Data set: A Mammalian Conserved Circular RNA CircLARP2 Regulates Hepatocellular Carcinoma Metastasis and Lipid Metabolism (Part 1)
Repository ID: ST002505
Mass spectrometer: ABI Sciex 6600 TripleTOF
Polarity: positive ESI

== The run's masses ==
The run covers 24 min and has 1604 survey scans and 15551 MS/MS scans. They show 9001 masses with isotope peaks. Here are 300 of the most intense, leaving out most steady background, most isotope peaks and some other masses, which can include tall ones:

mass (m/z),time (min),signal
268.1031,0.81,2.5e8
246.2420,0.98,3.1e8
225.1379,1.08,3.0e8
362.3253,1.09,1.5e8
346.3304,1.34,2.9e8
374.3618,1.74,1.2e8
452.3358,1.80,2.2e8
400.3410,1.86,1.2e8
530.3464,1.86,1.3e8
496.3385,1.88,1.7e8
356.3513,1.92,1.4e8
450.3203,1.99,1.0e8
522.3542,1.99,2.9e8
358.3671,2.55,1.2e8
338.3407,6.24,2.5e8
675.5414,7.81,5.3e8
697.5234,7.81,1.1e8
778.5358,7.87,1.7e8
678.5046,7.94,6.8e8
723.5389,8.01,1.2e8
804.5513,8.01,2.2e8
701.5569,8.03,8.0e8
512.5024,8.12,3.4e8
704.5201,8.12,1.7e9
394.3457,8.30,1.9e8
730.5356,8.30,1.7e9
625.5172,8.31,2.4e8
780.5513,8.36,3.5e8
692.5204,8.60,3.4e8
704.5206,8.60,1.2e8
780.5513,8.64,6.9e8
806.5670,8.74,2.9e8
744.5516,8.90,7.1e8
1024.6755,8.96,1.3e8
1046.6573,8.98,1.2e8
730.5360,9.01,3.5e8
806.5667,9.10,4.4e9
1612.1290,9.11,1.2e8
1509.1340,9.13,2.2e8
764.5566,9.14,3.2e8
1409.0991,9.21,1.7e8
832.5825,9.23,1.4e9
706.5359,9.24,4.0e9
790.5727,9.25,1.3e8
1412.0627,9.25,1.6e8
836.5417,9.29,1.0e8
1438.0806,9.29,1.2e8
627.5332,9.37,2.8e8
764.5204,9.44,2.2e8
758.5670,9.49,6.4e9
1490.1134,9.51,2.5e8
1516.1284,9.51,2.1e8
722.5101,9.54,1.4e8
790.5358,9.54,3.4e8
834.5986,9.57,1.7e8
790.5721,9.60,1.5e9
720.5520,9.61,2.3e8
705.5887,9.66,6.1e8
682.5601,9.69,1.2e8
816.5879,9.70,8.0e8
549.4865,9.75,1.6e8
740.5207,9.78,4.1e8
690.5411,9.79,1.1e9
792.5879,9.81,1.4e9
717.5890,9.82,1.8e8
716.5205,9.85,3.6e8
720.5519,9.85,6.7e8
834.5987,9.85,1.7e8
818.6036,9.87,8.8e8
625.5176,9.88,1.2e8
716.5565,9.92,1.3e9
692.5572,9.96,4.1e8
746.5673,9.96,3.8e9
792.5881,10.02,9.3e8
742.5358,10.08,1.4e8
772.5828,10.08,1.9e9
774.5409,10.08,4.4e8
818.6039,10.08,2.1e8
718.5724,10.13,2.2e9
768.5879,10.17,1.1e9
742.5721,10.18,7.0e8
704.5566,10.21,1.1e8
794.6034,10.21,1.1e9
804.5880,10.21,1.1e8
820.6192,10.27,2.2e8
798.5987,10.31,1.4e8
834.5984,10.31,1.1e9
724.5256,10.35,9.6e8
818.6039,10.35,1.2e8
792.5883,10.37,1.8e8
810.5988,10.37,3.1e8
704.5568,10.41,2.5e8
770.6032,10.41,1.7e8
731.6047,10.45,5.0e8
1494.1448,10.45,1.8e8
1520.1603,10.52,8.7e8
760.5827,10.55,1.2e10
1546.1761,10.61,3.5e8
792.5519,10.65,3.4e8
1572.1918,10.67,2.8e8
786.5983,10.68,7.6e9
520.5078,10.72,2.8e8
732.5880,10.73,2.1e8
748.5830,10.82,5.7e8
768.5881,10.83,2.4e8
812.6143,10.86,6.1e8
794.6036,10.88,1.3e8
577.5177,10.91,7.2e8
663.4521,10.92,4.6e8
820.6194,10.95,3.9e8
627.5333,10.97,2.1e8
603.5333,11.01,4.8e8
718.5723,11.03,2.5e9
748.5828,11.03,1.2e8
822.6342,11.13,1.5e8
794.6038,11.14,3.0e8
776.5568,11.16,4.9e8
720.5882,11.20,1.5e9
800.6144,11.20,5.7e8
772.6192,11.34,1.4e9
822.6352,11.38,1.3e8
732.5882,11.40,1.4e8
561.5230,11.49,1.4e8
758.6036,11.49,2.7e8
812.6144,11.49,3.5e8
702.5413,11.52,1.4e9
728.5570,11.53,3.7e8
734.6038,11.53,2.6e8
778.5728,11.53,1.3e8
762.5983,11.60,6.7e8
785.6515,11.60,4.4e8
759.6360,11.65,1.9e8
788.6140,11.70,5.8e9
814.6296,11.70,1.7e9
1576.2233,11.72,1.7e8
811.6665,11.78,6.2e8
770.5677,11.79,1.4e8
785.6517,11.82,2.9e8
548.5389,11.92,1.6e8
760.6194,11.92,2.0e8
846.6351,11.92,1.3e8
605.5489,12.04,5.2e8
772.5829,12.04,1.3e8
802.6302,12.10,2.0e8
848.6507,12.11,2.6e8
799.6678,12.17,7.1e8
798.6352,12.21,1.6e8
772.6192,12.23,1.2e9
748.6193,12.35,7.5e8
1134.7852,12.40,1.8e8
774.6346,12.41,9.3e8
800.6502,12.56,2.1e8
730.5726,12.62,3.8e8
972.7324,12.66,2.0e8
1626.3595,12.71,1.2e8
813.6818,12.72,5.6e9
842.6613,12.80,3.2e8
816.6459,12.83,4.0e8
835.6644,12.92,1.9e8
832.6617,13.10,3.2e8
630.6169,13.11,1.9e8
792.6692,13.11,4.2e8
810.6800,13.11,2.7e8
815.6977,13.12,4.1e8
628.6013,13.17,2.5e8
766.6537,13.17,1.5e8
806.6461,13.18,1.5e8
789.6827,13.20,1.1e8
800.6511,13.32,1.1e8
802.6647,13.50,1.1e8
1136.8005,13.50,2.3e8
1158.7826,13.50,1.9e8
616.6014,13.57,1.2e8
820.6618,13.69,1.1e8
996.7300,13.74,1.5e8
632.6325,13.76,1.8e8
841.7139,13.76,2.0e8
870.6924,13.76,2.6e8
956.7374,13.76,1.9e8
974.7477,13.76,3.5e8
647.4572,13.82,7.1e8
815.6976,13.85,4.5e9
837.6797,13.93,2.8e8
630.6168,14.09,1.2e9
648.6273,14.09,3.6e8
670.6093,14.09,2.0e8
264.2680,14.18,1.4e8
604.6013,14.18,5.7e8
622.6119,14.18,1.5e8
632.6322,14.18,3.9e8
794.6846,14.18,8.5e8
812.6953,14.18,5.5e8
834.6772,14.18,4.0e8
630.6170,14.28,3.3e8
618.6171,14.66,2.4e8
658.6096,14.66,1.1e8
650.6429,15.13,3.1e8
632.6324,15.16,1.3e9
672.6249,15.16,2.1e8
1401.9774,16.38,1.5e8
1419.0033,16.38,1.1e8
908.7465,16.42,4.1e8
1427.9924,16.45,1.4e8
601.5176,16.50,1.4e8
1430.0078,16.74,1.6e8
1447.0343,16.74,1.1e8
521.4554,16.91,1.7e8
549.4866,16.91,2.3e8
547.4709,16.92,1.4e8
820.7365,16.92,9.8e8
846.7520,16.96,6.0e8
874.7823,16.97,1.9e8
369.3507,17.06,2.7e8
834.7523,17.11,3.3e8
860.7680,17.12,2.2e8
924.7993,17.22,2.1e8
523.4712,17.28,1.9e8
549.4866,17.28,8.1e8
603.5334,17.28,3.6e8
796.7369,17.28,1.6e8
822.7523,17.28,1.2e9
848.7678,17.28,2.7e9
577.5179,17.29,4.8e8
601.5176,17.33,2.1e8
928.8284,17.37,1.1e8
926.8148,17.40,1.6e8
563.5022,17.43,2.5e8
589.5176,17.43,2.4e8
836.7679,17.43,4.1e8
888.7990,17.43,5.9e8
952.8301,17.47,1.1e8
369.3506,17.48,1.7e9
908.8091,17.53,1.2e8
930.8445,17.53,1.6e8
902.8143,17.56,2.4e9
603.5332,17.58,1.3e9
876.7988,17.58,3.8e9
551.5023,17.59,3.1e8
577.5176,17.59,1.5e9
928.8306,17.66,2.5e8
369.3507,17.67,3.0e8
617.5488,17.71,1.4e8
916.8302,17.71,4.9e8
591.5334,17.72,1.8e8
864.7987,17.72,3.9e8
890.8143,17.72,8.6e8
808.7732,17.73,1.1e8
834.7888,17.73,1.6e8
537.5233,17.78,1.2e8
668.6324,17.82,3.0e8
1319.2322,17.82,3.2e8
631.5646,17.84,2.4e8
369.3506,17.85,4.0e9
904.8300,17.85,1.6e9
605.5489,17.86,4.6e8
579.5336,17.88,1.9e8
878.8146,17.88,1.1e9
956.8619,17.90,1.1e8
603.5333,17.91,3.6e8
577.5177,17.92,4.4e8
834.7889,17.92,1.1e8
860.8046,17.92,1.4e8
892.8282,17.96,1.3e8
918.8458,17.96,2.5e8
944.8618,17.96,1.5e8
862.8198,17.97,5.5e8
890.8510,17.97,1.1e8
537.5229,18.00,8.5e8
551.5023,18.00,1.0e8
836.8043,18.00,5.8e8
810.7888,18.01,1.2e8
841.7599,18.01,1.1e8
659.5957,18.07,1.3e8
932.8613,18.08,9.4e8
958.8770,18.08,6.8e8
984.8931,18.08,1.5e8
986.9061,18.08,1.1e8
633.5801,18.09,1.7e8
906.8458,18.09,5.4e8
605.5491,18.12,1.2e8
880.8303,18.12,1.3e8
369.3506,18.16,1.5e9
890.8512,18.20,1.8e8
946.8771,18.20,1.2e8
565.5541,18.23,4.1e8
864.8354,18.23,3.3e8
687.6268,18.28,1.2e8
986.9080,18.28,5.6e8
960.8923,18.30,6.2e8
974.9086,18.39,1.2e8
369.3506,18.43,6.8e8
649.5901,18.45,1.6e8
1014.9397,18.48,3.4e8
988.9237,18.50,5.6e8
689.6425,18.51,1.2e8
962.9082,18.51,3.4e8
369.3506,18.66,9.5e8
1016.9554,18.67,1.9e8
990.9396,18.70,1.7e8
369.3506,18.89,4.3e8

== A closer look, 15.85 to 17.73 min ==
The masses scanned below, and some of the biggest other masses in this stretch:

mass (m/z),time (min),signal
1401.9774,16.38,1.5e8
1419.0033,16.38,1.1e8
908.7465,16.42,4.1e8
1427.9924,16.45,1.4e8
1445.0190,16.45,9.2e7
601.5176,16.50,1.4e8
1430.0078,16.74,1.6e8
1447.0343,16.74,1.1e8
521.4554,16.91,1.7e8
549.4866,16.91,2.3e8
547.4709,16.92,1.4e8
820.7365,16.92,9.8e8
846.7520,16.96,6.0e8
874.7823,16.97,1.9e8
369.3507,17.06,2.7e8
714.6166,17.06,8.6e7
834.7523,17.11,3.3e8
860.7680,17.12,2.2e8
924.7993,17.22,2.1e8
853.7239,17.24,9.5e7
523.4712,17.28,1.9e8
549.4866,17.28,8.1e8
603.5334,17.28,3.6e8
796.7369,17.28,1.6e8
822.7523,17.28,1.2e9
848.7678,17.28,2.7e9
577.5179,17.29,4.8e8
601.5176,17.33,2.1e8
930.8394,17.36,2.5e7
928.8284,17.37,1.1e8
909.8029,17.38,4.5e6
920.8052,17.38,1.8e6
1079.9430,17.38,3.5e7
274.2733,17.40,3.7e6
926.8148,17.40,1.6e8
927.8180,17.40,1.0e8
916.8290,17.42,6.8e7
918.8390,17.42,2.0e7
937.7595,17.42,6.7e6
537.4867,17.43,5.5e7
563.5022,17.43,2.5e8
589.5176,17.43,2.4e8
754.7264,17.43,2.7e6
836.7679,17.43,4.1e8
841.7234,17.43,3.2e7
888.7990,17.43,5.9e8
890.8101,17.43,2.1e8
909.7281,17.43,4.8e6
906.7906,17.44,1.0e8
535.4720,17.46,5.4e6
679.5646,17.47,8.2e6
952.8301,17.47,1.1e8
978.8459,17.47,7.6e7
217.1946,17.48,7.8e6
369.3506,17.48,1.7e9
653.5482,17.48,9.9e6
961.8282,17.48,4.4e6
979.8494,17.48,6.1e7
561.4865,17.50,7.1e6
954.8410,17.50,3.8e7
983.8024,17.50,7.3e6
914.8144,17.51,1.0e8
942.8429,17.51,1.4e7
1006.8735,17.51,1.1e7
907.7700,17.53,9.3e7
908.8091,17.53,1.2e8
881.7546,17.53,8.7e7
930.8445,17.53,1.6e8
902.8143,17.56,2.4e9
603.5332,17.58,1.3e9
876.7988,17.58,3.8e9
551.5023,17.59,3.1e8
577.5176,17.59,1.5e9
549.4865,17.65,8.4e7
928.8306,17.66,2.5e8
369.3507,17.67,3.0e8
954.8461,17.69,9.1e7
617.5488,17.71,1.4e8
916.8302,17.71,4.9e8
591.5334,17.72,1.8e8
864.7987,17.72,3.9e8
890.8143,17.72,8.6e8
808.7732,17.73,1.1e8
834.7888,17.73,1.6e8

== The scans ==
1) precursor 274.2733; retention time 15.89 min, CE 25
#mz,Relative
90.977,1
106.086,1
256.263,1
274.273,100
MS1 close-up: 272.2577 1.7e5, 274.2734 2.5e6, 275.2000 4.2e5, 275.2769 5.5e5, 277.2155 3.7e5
The ion is C16H36NO2+.
Fragment ions: m/z 106.086 C4H12NO2+; m/z 256.263 C16H34NO+ (H2O lost); m/z 274.273 C16H36NO2+ (precursor)

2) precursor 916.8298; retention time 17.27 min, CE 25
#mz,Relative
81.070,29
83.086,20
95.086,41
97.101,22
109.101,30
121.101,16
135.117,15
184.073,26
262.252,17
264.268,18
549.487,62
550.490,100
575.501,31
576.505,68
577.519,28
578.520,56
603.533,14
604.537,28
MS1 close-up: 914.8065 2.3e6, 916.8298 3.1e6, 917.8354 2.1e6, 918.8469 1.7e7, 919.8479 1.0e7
Ion formula probably C58H110NO6+. Class: Glycerolipids.
Fragment ions: m/z 81.070 C6H9+; m/z 83.086 C6H11+; m/z 95.086 C7H11+; m/z 97.101 C7H13+; m/z 109.101 C8H13+; m/z 121.101 C9H13+; m/z 135.117 C10H15+; m/z 262.252 C18H32N+; m/z 264.268 C18H34N+; m/z 549.487 C35H65O4+; m/z 577.519 C37H69O4+

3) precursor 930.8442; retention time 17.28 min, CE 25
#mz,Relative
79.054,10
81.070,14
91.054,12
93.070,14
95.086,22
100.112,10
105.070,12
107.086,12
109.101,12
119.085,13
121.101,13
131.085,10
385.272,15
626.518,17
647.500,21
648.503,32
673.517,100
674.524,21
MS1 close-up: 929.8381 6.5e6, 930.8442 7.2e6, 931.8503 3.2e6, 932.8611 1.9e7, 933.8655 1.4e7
Ion formula probably C59H112NO6+.

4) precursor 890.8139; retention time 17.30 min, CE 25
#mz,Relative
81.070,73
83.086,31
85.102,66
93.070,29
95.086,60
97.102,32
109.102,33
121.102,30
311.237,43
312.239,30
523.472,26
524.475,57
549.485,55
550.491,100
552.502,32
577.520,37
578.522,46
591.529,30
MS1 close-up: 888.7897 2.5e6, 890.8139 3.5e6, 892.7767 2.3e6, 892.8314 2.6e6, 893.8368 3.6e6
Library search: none. No formula scored well. Fragments with one fitting formula: 109.102 C8H13+, 95.086 C7H11+, 93.070 C7H9+, 85.102 C6H13+, 83.086 C6H11+, 81.070 C6H9+.

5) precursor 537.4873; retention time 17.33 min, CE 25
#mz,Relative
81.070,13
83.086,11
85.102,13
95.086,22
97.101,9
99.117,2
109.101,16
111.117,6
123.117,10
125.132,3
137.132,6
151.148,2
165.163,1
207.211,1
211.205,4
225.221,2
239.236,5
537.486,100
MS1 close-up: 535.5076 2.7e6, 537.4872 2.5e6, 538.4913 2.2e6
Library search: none. No formula scored well. Fragments with one fitting formula: 151.148 C11H19+, 137.132 C10H17+, 125.132 C9H17+, 123.117 C9H15+, 111.117 C8H15+, 109.101 C8H13+, 99.117 C7H15+, 97.101 C7H13+, 95.086 C7H11+, 85.102 C6H13+, 83.086 C6H11+, 81.070 C6H9+.

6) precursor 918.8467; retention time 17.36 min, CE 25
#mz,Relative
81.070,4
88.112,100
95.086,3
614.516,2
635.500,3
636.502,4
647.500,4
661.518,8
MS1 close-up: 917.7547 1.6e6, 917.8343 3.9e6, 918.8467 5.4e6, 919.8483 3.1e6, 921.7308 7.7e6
Ion formula probably C58H112NO6+.

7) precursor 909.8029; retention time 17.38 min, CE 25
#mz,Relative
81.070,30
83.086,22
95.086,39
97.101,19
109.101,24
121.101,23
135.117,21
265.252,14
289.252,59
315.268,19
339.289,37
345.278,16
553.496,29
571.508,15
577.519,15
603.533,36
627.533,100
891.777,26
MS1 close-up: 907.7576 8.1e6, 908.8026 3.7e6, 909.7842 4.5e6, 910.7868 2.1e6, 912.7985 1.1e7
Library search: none. No formula scored well. Fragments with one fitting formula: 135.117 C10H15+, 121.101 C9H13+, 109.101 C8H13+, 97.101 C7H13+, 95.086 C7H11+, 83.086 C6H11+, 81.070 C6H9+.

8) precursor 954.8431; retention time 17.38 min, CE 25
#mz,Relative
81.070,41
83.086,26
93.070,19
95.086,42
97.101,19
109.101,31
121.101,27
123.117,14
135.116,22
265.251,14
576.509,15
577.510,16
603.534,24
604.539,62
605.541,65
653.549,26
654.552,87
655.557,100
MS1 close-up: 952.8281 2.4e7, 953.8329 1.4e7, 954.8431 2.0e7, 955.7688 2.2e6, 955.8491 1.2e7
Ion formula probably C59H113NNaO6+. Another ion of the same compound would help confirm this.
Fragment ions: m/z 81.070 C6H9+; m/z 83.086 C6H11+; m/z 93.070 C7H9+; m/z 95.086 C7H11+; m/z 97.101 C7H13+; m/z 109.101 C8H13+; m/z 121.101 C9H13+; m/z 123.117 C9H15+; m/z 135.116 C10H15+; m/z 265.251 C16H34NaO+; m/z 653.549 C41H74NaO4+

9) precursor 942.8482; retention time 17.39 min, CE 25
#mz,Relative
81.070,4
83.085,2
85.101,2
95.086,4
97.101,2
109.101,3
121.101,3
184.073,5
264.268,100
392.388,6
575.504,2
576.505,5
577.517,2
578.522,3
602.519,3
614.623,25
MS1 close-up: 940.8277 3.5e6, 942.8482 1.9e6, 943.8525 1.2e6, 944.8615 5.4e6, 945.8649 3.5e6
Ion formula probably C60H112NO6+. This scan alone may not settle the call.
Fragment ions: m/z 264.268 C18H34N+; m/z 392.388 C26H50NO+; m/z 614.623 C42H80NO+

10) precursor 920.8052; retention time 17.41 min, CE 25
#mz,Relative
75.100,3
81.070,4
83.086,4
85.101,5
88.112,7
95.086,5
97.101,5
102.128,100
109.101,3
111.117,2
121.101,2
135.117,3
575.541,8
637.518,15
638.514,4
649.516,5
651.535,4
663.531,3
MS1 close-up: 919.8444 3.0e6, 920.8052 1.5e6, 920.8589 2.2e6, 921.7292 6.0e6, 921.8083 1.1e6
Ion formula probably C60H106NO5+. Another ion of the same compound would help confirm this. The spectrum may be mixed.
Fragment ions: m/z 81.070 C6H9+; m/z 83.086 C6H11+; m/z 85.101 C6H13+; m/z 88.112 C5H14N+; m/z 95.086 C7H11+; m/z 97.101 C7H13+; m/z 102.128 C6H16N+; m/z 575.541 C38H71O3+; m/z 637.518 C42H69O4+; m/z 638.514 C41H68NO4+

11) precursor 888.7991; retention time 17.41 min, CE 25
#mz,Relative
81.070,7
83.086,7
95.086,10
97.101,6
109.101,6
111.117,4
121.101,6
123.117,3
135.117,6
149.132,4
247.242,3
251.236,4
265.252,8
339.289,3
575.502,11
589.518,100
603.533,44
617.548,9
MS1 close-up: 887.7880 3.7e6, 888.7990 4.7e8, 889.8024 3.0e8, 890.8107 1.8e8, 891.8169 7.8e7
Lipid: TG 53:3 (C56H102O6, [M+NH4]+). Sum composition; the individual chains are not resolved.
Fragment ions: m/z 81.070 C6H9+; m/z 83.086 C6H11+; m/z 95.086 C7H11+; m/z 97.101 C7H13+; m/z 109.101 C8H13+; m/z 111.117 C8H15+; m/z 121.101 C9H13+; m/z 135.117 C10H15+; m/z 251.236 C17H31O+; m/z 265.252 C18H33O+; m/z 575.502 C37H67O4+; m/z 589.518 C38H69O4+; m/z 603.533 C39H71O4+

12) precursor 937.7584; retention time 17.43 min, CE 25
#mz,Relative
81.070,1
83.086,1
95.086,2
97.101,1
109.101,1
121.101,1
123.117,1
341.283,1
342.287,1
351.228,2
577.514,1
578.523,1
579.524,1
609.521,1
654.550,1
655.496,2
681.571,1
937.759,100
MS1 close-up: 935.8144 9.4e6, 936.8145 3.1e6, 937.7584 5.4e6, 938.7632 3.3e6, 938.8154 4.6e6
Ion formula probably C58H106KO6+. Another ion of the same compound would help confirm this.

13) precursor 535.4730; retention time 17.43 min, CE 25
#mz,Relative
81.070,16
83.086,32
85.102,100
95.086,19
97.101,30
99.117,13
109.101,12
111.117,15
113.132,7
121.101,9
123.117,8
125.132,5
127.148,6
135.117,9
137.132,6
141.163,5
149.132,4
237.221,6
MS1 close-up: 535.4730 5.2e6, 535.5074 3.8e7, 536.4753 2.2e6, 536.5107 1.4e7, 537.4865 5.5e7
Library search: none. No formula scored well. Fragments with one fitting formula: 137.132 C10H17+, 135.117 C10H15+, 127.148 C9H19+, 123.117 C9H15+, 121.101 C9H13+, 113.132 C8H17+, 111.117 C8H15+, 109.101 C8H13+, 99.117 C7H15+, 97.101 C7H13+, 95.086 C7H11+, 85.102 C6H13+, 83.086 C6H11+, 81.070 C6H9+. The spectrum may be mixed.

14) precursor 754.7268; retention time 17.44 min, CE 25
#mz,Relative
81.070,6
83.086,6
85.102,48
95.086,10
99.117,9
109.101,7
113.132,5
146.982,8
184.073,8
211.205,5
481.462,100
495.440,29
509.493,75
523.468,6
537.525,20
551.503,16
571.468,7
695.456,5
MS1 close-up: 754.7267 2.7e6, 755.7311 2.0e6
Ion formula probably C47H96NO5+.
Fragment ions: m/z 81.070 C6H9+; m/z 83.086 C6H11+; m/z 85.102 C6H13+; m/z 95.086 C7H11+; m/z 99.117 C7H15+; m/z 109.101 C8H13+; m/z 113.132 C8H17+; m/z 481.462 C31H61O3+; m/z 509.493 C33H65O3+; m/z 537.525 C35H69O3+

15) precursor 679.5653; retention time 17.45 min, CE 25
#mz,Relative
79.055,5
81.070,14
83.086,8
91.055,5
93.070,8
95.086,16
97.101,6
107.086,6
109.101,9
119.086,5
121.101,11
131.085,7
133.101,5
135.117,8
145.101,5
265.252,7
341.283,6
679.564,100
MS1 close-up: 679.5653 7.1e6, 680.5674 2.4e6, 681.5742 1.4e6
Ion C45H75O4+, likely [M+H-H2O]+ of C45H76O5; structure open.
Fragment ions: m/z 79.055 C6H7+; m/z 81.070 C6H9+; m/z 83.086 C6H11+; m/z 91.055 C7H7+; m/z 93.070 C7H9+; m/z 95.086 C7H11+; m/z 97.101 C7H13+; m/z 107.086 C8H11+; m/z 109.101 C8H13+; m/z 119.086 C9H11+; m/z 121.101 C9H13+; m/z 131.085 C10H11+; m/z 133.101 C10H13+; m/z 135.117 C10H15+; m/z 145.101 C11H13+; m/z 265.252 C18H33O+; m/z 341.283 C24H37O+; m/z 679.564 C45H75O4+ (precursor)

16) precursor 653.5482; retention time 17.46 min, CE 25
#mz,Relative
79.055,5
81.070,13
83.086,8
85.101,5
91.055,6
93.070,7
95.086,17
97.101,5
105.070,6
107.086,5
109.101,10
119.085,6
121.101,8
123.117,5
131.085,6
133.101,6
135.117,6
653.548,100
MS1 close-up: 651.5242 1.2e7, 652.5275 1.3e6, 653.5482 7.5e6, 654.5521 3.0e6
Ion formula probably C43H73O4+. Class: Glycerolipids.
Fragment ions: m/z 79.055 C6H7+; m/z 81.070 C6H9+; m/z 83.086 C6H11+; m/z 85.101 C6H13+; m/z 91.055 C7H7+; m/z 93.070 C7H9+; m/z 95.086 C7H11+; m/z 97.101 C7H13+; m/z 105.070 C8H9+; m/z 107.086 C8H11+; m/z 109.101 C8H13+; m/z 119.085 C9H11+; m/z 121.101 C9H13+; m/z 123.117 C9H15+; m/z 131.085 C10H11+; m/z 133.101 C10H13+; m/z 135.117 C10H15+; m/z 653.548 C43H73O4+ (precursor)

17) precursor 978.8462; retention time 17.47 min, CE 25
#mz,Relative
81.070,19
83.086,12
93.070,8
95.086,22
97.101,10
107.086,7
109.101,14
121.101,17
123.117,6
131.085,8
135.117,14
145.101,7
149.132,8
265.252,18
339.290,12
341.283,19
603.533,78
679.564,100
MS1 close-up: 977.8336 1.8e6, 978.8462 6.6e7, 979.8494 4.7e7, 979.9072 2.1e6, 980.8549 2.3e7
Level 3: TG 60:7 | C63H108O6 | [M+NH4]+. Sum composition; the individual chains are not resolved.
Fragment ions: m/z 81.070 C6H9+; m/z 83.086 C6H11+; m/z 93.070 C7H9+; m/z 95.086 C7H11+; m/z 97.101 C7H13+; m/z 107.086 C8H11+; m/z 109.101 C8H13+; m/z 121.101 C9H13+; m/z 123.117 C9H15+; m/z 131.085 C10H11+; m/z 135.117 C10H15+; m/z 145.101 C11H13+; m/z 149.132 C11H17+; m/z 265.252 C18H33O+; m/z 339.290 C21H39O3+; m/z 341.283 C24H37O+; m/z 603.533 C39H71O4+; m/z 679.564 C45H75O4+

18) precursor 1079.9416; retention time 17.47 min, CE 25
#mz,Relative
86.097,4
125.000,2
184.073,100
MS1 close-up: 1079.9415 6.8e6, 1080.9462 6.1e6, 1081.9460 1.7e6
Ion formula probably C65H128N2O7P+.
Fragment ions: m/z 86.097 C5H12N+; m/z 184.073 C5H15NO4P+

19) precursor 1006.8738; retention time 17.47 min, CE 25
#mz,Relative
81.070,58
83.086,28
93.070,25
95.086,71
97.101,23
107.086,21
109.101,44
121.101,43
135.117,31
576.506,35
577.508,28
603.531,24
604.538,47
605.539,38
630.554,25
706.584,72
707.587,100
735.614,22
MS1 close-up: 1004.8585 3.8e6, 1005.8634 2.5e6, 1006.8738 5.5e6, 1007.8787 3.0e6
Ion formula probably C63H117NNaO6+. Another ion of the same compound would help confirm this.
Fragment ions: m/z 81.070 C6H9+; m/z 83.086 C6H11+; m/z 93.070 C7H9+; m/z 95.086 C7H11+; m/z 97.101 C7H13+; m/z 107.086 C8H11+; m/z 109.101 C8H13+; m/z 121.101 C9H13+; m/z 135.117 C10H15+; m/z 577.508 C36H67NO4+•; m/z 603.531 C37H72NaO4+; m/z 605.539 C38H71NO4+•; m/z 735.614 C46H82NNaO4+•

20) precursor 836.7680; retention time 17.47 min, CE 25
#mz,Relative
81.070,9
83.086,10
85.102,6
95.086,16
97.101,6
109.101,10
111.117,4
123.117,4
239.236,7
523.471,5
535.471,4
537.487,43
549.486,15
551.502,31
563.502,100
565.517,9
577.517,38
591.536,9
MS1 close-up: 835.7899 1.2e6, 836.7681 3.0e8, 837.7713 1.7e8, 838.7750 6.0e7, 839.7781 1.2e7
[M+NH4]+ of TG 49:1, C52H98O6 (rule-based lipid annotation). Only the total of carbons and double bonds is known.
Fragment ions: m/z 81.070 C6H9+; m/z 83.086 C6H11+; m/z 85.102 C6H13+; m/z 95.086 C7H11+; m/z 97.101 C7H13+; m/z 109.101 C8H13+; m/z 111.117 C8H15+; m/z 123.117 C9H15+; m/z 239.236 C16H31O+; m/z 523.471 C33H63O4+; m/z 537.487 C34H65O4+; m/z 549.486 C35H65O4+; m/z 551.502 C35H67O4+; m/z 591.536 C38H71O4+

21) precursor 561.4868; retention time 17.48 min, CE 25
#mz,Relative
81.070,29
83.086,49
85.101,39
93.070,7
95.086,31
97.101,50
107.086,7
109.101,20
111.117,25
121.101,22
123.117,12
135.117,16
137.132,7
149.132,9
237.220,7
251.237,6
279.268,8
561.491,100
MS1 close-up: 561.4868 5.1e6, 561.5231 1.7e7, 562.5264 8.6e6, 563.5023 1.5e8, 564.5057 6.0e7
Ion formula probably C36H65O4+. The spectrum may be mixed.
Fragment ions: m/z 81.070 C6H9+; m/z 83.086 C6H11+; m/z 85.101 C6H13+; m/z 93.070 C7H9+; m/z 95.086 C7H11+; m/z 97.101 C7H13+; m/z 107.086 C8H11+; m/z 109.101 C8H13+; m/z 111.117 C8H15+; m/z 121.101 C9H13+; m/z 123.117 C9H15+; m/z 135.117 C10H15+; m/z 137.132 C10H17+; m/z 149.132 C11H17+; m/z 251.237 C17H31O+; m/z 279.268 C19H35O+; m/z 561.491 C36H65O4+ (precursor)

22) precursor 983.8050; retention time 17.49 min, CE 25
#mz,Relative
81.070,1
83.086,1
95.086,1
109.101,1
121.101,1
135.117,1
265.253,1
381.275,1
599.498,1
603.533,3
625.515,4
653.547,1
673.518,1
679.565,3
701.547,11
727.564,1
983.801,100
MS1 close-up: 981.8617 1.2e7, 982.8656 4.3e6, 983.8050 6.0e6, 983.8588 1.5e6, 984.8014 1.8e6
Elutes with scan 17, and together they fit one molecule, C63H108O6, as [M+NH4]+ there and [M+Na]+ here. That would make the ion C63H108NaO6+.
Fragment ions: m/z 81.070 C6H9+; m/z 83.086 C6H11+; m/z 95.086 C7H11+; m/z 109.101 C8H13+; m/z 121.101 C9H13+; m/z 135.117 C10H15+; m/z 265.253 C18H33O+; m/z 381.275 C24H38NaO2+; m/z 653.547 C41H74NaO4+; m/z 701.547 C45H74NaO4+; m/z 727.564 C47H76NaO4+; m/z 983.801 C63H108NaO6+ (precursor)

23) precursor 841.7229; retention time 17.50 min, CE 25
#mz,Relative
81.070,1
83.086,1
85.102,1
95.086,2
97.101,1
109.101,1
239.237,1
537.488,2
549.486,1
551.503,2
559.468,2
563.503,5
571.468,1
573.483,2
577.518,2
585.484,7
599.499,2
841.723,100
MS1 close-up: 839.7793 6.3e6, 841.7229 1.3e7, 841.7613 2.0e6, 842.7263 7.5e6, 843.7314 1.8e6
Comes out with scan 20, and together they fit one molecule, C52H98O6, as [M+NH4]+ there and [M+Na]+ here. So this ion is probably C52H98NaO6+.
Fragment ions: m/z 81.070 C6H9+; m/z 83.086 C6H11+; m/z 85.102 C6H13+; m/z 95.086 C7H11+; m/z 97.101 C7H13+; m/z 109.101 C8H13+; m/z 239.237 C16H31O+; m/z 537.488 C34H65O4+; m/z 559.468 C34H64NaO4+; m/z 841.723 C52H98NaO6+ (precursor)

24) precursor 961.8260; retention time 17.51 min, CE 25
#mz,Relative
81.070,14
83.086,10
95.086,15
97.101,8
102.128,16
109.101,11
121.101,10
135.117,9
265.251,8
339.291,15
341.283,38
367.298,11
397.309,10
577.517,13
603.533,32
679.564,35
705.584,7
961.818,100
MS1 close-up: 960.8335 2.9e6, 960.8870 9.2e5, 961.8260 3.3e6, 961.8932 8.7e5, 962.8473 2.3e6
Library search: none. No formula scored well. Fragments with one fitting formula: 135.117 C10H15+, 121.101 C9H13+, 109.101 C8H13+, 102.128 C6H16N+, 97.101 C7H13+, 95.086 C7H11+, 83.086 C6H11+, 81.070 C6H9+.

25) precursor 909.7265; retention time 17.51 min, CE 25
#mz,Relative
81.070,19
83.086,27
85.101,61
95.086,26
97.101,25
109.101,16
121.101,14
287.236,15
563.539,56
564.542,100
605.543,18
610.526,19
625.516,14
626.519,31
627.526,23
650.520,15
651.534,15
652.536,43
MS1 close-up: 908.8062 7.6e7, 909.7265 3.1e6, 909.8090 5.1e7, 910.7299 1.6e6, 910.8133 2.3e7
Appears at about the same time as scan 11, and together they fit one molecule, C56H102O6, as [M+NH4]+ there and [M+K]+ here. That would make the ion C56H102KO6+.
Fragment ions: m/z 81.070 C6H9+; m/z 83.086 C6H11+; m/z 85.101 C6H13+; m/z 95.086 C7H11+; m/z 97.101 C7H13+; m/z 109.101 C8H13+; m/z 121.101 C9H13+; m/z 287.236 C20H31O+; m/z 563.539 C37H71O3+; m/z 605.543 C41H74K+; m/z 625.516 C36H74KO5+; m/z 651.534 C38H76KO5+

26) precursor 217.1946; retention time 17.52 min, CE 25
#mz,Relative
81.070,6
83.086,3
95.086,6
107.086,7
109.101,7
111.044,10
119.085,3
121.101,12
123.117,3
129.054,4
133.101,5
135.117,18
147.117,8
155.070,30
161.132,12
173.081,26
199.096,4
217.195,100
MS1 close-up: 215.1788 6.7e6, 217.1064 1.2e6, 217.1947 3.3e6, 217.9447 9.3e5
The ion is C16H25+.
Fragment ions: m/z 81.070 C6H9+; m/z 83.086 C6H11+; m/z 95.086 C7H11+; m/z 107.086 C8H11+; m/z 109.101 C8H13+; m/z 119.085 C9H11+ (C7H14 lost); m/z 121.101 C9H13+ (C7H12 lost); m/z 123.117 C9H15+ (C7H10 lost); m/z 133.101 C10H13+ (C6H12 lost); m/z 135.117 C10H15+ (C6H10 lost); m/z 147.117 C11H15+ (C5H10 lost); m/z 161.132 C12H17+ (C4H8 lost); m/z 217.195 C16H25+ (precursor)

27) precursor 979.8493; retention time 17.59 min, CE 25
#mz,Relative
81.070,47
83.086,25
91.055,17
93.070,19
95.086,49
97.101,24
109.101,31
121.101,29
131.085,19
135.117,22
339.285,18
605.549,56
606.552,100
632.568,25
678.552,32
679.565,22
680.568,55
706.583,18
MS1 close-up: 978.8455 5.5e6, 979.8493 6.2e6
Ion formula probably C63H112NO6+. Class: Glycerolipids. What was isolated is the M+1 isotope of that ion.

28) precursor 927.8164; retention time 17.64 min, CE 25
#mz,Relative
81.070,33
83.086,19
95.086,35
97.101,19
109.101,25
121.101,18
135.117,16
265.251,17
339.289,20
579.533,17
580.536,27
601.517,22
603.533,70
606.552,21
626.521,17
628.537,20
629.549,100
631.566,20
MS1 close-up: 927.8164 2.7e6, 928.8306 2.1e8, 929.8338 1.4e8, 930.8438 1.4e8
The ion is C59H108NO6+. What was isolated is the M+1 isotope of that ion.

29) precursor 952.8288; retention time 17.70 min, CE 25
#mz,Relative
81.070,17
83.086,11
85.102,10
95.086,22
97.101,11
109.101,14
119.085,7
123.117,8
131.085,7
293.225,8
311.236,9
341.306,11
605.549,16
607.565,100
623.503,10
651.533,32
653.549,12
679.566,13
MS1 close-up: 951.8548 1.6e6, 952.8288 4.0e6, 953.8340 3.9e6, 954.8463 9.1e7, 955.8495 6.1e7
Ion C61H110NO6+, likely [M+NH4]+ of C61H106O6; structure open. Class: Glycerolipids.
Fragment ions: m/z 81.070 C6H9+; m/z 83.086 C6H11+; m/z 85.102 C6H13+; m/z 95.086 C7H11+; m/z 97.101 C7H13+; m/z 109.101 C8H13+; m/z 119.085 C9H11+; m/z 123.117 C9H15+; m/z 131.085 C10H11+; m/z 311.236 C22H31O+; m/z 607.565 C39H75O4+; m/z 623.503 C41H67O4+; m/z 651.533 C43H71O4+; m/z 679.566 C45H75O4+

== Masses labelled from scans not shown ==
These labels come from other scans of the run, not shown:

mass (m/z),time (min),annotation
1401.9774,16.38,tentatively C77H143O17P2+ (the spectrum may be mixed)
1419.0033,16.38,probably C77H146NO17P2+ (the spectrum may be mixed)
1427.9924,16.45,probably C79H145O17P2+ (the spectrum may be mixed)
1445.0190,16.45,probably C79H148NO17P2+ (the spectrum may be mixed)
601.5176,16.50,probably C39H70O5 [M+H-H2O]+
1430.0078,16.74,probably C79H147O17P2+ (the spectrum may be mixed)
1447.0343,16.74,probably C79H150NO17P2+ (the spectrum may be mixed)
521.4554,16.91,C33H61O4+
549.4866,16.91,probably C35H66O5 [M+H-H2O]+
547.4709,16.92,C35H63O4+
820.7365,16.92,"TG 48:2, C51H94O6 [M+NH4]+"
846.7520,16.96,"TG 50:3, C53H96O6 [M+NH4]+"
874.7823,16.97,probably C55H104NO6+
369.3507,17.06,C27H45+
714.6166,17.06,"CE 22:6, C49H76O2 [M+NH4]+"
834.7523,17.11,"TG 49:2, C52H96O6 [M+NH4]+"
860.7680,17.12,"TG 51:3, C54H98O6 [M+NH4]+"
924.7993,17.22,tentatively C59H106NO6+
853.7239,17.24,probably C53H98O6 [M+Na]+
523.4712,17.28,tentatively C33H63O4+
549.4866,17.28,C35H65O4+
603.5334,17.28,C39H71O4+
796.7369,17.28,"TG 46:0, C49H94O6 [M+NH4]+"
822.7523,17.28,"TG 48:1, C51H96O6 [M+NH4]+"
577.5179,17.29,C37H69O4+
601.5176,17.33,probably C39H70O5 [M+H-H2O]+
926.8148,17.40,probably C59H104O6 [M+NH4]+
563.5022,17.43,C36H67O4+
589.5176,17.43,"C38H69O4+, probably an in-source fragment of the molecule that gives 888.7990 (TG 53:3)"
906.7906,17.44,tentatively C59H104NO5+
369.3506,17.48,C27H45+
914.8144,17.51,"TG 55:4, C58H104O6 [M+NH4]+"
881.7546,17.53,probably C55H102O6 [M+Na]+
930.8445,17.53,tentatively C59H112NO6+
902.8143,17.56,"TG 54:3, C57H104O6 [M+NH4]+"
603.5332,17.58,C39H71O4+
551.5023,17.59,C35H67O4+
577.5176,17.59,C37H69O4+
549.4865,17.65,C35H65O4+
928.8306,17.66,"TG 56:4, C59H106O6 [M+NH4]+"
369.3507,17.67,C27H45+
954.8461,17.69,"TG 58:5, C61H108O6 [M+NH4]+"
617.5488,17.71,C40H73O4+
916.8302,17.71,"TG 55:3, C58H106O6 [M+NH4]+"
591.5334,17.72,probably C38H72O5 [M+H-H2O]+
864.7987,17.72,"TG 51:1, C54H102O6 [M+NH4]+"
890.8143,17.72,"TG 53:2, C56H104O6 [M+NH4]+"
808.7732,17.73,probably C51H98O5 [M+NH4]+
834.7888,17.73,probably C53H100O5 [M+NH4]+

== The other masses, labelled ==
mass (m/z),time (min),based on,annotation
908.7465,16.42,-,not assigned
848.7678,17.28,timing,probably [M+NH4]+ of the molecule that gives 853.7239 (C53H98O6)
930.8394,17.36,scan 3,tentatively C59H112NO6+
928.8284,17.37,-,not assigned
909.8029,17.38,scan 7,not assigned
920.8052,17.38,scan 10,tentatively C60H106NO5+ (the spectrum may be mixed)
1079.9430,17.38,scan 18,tentatively C65H128N2O7P+
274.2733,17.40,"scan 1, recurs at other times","C16H36NO2+ (perhaps background, or a peak's tail)"
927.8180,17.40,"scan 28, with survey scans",probably an isotope peak of 926.8148
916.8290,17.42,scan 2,tentatively C58H110NO6+
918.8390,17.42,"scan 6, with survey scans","probably an isotope peak of 916.8290, and not the ion that its scan alone suggests"
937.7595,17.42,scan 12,tentatively C58H106KO6+
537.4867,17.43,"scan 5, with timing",probably an in-source fragment of the molecule that gives 836.7679 (TG 49:1)
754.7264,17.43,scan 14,tentatively C47H96NO5+
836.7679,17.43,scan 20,"TG 49:1, C52H98O6 [M+NH4]+"
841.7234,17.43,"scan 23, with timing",probably [M+Na]+ of the molecule that gives 836.7679 (TG 49:1)
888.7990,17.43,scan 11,"TG 53:3, C56H102O6 [M+NH4]+"
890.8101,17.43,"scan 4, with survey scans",probably an isotope peak of 888.7990
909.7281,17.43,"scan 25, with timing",probably [M+K]+ of the molecule that gives 888.7990 (TG 53:3)
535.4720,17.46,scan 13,not assigned
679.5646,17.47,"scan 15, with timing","C45H75O4+, probably an in-source fragment of the molecule that gives 978.8459 (TG 60:7)"
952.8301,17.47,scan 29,probably C61H106O6 [M+NH4]+
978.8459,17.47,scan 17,"TG 60:7, C63H108O6 [M+NH4]+"
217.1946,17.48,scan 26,C16H25+
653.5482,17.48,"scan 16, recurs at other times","tentatively C43H73O4+ (perhaps background, or a peak's tail)"
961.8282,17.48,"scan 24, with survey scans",probably an isotope peak of 960.8361
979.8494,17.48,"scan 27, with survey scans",probably an isotope peak of 978.8459
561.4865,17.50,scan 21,tentatively C36H65O4+ (the spectrum may be mixed)
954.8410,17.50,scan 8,tentatively C59H113NNaO6+
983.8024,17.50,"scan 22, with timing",probably [M+Na]+ of the molecule that gives 978.8459 (TG 60:7)
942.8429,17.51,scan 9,tentatively C60H112NO6+
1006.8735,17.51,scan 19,tentatively C63H117NNaO6+
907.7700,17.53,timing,probably [M+Na]+ of the molecule that gives 902.8143 (TG 54:3)
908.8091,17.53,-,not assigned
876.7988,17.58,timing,probably [M+NH4]+ of the molecule that gives 881.7546 (C55H102O6)

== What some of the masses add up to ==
- At 17.24 min, 2 masses probably come from one molecule, C53H98O6: 853.7239 [M+Na]+ and 848.7678 [M+NH4]+.
- At 17.43 min, 3 masses probably come from one molecule, TG 53:3 (C56H102O6): 888.7990 [M+NH4]+, 909.7281 [M+K]+ and 589.5176 fragment.
- At 17.43 min, 3 masses probably come from one molecule, TG 49:1 (C52H98O6): 836.7679 [M+NH4]+, 841.7234 [M+Na]+ and 537.4867 fragment.
- At 17.47 min, 3 masses probably come from one molecule, TG 60:7 (C63H108O6): 978.8459 [M+NH4]+, 983.8024 [M+Na]+ and 679.5646 fragment.
- At 17.53 min, 2 masses probably come from one molecule, C55H102O6: 881.7546 [M+Na]+ and 876.7988 [M+NH4]+.
- At 17.56 min, 2 masses probably come from one molecule, TG 54:3 (C57H104O6): 902.8143 [M+NH4]+ and 907.7700 [M+Na]+.